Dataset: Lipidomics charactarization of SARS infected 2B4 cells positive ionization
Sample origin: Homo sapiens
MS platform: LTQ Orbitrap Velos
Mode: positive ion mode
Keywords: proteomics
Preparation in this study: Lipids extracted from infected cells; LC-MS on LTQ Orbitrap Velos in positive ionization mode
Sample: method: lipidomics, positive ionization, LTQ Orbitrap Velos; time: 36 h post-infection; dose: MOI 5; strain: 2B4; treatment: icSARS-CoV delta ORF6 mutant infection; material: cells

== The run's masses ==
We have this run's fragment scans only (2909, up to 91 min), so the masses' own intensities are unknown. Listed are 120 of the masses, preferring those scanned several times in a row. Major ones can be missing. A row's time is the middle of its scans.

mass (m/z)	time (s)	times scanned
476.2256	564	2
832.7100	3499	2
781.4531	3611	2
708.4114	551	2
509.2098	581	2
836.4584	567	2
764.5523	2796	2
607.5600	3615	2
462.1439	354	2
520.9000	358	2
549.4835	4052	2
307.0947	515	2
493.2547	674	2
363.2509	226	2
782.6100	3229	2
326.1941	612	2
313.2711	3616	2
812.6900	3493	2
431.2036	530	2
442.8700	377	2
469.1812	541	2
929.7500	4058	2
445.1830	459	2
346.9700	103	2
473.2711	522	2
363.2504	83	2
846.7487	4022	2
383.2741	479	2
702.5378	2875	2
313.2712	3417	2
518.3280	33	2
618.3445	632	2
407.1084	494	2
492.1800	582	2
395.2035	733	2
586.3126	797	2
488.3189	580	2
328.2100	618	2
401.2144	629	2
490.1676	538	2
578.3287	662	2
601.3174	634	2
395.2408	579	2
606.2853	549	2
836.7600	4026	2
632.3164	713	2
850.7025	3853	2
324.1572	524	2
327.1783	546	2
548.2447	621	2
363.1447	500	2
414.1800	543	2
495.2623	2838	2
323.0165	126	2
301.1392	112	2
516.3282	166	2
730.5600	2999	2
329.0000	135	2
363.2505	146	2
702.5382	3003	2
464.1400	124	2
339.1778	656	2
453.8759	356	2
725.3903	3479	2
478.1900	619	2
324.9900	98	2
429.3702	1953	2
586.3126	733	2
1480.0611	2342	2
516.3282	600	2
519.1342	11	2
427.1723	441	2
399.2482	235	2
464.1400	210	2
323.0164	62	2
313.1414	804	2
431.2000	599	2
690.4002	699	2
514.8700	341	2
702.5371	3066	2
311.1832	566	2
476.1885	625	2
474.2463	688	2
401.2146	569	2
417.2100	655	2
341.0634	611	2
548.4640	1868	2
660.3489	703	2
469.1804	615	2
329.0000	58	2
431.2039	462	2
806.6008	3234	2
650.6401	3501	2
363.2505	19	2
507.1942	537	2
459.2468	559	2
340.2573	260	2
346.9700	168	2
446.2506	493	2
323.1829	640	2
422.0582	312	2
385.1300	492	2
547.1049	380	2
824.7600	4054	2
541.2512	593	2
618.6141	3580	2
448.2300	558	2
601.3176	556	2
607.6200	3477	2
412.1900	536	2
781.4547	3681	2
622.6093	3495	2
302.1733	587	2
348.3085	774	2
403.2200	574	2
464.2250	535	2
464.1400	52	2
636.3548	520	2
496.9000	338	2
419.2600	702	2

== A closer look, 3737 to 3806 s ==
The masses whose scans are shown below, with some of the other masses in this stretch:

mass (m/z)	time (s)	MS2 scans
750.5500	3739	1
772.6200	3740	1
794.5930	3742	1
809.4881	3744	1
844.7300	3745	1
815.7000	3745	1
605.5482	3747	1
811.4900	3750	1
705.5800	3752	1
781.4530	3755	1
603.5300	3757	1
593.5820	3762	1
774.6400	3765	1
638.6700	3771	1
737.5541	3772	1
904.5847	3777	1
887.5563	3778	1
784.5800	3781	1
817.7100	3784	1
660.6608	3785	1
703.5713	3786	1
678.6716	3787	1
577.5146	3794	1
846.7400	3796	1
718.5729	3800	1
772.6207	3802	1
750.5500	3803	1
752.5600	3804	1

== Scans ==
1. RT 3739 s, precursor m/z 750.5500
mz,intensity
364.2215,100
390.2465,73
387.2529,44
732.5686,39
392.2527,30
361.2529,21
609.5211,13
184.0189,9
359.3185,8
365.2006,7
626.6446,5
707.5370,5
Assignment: Tentative formulas, best first: C43H76NO9+, score 0.10.

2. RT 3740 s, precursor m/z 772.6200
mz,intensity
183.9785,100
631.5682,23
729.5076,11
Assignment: Tentative composition C44H87NO7P+. This scan alone may not settle the call. Estimated probability 0.71.

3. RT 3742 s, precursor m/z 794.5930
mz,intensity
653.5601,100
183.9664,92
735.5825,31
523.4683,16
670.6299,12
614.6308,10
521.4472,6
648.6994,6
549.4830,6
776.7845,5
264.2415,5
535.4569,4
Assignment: Tentative composition C46H85NO7P+. This scan alone may not settle the call. Estimated probability 0.64.
Peak formulas, by exact mass:
m/z 523.4683 C33H63O4+
m/z 549.4830 C35H65O4+

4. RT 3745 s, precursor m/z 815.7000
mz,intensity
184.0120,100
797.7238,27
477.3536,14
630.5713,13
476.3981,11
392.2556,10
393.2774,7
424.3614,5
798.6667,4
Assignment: Tentatively the lipid SM 42:1;O2 (C47H95N2O6P, [M+H]+). This scan alone may not settle the call. Estimated probability 0.52.
Peak formulas, by exact mass:
m/z 798.6667 C47H93NO6P+ (NH3 lost)

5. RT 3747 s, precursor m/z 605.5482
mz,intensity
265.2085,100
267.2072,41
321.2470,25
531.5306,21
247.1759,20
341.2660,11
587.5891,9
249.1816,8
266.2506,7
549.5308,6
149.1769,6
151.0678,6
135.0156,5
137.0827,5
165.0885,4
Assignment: Ion formula C39H73O4+; adduct and structure open. This scan alone may not settle the call.

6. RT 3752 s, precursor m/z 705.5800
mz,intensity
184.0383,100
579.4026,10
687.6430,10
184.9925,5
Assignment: Tentative composition C39H82N2O6P+. This scan alone may not settle the call.

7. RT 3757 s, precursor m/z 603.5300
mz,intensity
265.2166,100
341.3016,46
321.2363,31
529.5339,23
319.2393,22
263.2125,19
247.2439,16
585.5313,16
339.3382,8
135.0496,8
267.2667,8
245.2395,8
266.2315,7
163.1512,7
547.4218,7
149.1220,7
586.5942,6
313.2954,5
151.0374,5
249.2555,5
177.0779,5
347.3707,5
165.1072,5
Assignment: Tentative composition C39H71O4+. This scan alone may not settle the call. Estimated probability 0.84.
Peak formulas, by exact mass:
m/z 151.0374 C8H7O3+
m/z 249.2555 C18H33+
m/z 265.2166 C17H29O2+
m/z 267.2667 C18H35O+
m/z 319.2393 C24H31+
m/z 341.3016 C21H41O3+
m/z 529.5339 C37H69O+ (C2H2O3 lost)

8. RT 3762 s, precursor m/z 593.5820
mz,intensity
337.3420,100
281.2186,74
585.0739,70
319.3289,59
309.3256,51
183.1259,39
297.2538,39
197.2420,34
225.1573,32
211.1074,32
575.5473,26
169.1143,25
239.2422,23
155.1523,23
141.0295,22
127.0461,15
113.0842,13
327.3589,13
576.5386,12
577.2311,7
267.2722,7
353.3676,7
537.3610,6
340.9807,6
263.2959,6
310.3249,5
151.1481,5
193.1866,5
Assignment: Low-mass fragments fit 155.1523 C9H19N2+, 151.1481 C11H19+.

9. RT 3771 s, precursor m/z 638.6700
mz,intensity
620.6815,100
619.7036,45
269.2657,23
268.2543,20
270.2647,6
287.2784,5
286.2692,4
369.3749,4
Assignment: Likely inorganic or metal-containing ion. This scan alone may not settle the call. Estimated probability 0.72.

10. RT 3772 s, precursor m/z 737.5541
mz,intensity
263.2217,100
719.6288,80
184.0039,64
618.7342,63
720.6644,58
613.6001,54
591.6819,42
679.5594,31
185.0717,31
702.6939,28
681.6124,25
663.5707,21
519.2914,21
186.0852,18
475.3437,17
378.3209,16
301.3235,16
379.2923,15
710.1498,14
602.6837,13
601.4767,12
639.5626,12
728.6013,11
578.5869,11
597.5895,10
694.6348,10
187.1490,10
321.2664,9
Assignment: Tentative composition C42H78N2O6P+. This scan alone may not settle the call.

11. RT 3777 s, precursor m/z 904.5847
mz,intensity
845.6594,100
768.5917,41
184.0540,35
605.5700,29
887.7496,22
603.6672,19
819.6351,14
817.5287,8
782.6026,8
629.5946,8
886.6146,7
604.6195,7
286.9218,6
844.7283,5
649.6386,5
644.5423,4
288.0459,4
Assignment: Tentative composition C47H87NO13P+.

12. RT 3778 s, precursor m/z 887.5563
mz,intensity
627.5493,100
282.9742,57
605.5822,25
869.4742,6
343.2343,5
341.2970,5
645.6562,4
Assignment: Tentatively the lipid PI 38:4 (C47H83O13P, [M+H]+). This scan alone may not settle the call. Estimated probability 0.69.
Peak formulas, by exact mass:
m/z 343.2343 C19H36O3P+
m/z 605.5822 C40H77O3+

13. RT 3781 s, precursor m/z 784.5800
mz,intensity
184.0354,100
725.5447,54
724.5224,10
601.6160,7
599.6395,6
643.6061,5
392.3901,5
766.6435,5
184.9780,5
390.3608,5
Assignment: Ion C44H83NO8P+, likely [M+H]+ of C44H82NO8P; structure open. This scan alone may not settle the call. Estimated probability 0.71.
Peak formulas, by exact mass:
m/z 184.0354 C4H11NO5P+
m/z 392.3901 C26H50NO+
m/z 599.6395 C43H83+
m/z 724.5224 C41H75NO7P+ (C3H8O lost)
m/z 725.5447 C42H78O7P+ (C2H5NO lost)

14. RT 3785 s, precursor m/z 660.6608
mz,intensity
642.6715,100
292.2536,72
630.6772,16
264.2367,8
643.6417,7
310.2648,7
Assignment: Ion formula C44H86NO2+; adduct and structure open. This scan alone may not settle the call. Some main peaks are unassigned, so the spectrum may be mixed.

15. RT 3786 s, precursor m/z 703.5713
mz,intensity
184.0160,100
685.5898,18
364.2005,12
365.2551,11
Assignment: Tentative formulas, best first: C39H80N2O6P+, score 0.16.

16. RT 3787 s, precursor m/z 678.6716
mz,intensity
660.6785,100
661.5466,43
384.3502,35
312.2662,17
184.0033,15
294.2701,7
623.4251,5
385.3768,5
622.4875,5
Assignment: Tentative composition C44H88NO3+. This scan alone may not settle the call.

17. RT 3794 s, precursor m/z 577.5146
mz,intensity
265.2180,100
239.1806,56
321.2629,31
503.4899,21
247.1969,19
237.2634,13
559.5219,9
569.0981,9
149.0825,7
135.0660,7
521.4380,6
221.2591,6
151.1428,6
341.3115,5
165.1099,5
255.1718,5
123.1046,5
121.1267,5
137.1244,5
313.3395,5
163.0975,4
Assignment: Tentative composition C37H69O4+. This scan alone may not settle the call.

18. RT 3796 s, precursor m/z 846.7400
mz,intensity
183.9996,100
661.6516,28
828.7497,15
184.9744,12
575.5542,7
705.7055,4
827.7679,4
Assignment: Tentative composition C53H100NO6+.
Peak formulas, by exact mass:
m/z 661.6516 C44H85O3+
m/z 705.7055 C47H93O3+

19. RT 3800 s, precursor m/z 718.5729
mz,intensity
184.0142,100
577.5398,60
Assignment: Tentatively the lipid PC O-32:1 (C40H80NO7P, [M+H]+). Estimated probability 0.54.
Peak formulas, by exact mass:
m/z 184.0142 C7H7NO3P+

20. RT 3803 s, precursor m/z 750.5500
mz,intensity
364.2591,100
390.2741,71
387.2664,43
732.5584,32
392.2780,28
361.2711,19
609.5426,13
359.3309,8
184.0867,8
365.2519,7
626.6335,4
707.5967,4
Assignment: Tentative formulas, best first: C43H76NO9+, score 0.16.

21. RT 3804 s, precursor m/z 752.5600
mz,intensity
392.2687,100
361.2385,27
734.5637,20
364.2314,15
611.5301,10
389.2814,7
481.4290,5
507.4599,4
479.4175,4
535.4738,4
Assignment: Tentative composition C43H79NO7P+. Estimated probability 0.65.
Peak formulas, by exact mass:
m/z 535.4738 C34H63O4+

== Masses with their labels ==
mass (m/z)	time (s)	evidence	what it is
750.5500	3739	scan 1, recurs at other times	unassigned (perhaps background, or a peak's tail)
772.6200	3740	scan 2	tentatively C44H87NO7P+
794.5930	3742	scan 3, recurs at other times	tentatively C46H85NO7P+ (perhaps background, or a peak's tail)
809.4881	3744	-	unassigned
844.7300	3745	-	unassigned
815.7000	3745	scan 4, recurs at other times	tentatively SM 42:1;O2, C47H95N2O6P [M+H]+ (perhaps background, or a peak's tail)
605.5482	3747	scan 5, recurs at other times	probably C39H73O4+ (perhaps background, or a peak's tail)
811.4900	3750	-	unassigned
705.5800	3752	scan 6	tentatively C39H82N2O6P+
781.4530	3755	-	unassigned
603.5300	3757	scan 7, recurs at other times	tentatively C39H71O4+ (perhaps background, or a peak's tail)
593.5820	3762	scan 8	unassigned
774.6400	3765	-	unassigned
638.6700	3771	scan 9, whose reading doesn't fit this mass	unassigned
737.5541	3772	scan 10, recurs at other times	tentatively C42H78N2O6P+ (perhaps background, or a peak's tail)
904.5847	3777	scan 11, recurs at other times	tentatively C47H87NO13P+ (perhaps background, or a peak's tail)
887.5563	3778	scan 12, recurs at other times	tentatively PI 38:4, C47H83O13P [M+H]+ (perhaps background, or a peak's tail)
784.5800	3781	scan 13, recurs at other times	probably C44H82NO8P [M+H]+ (perhaps background, or a peak's tail)
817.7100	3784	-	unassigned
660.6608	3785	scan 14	probably C44H86NO2+ (the spectrum may be mixed)
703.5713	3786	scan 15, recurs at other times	unassigned (perhaps background, or a peak's tail)
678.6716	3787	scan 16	tentatively C44H88NO3+
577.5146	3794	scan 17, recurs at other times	tentatively C37H69O4+ (perhaps background, or a peak's tail)
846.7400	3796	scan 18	tentatively C53H100NO6+
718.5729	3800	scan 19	tentatively PC O-32:1, C40H80NO7P [M+H]+
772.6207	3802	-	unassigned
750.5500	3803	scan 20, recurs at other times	unassigned (perhaps background, or a peak's tail)
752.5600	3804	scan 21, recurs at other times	tentatively C43H79NO7P+ (perhaps background, or a peak's tail)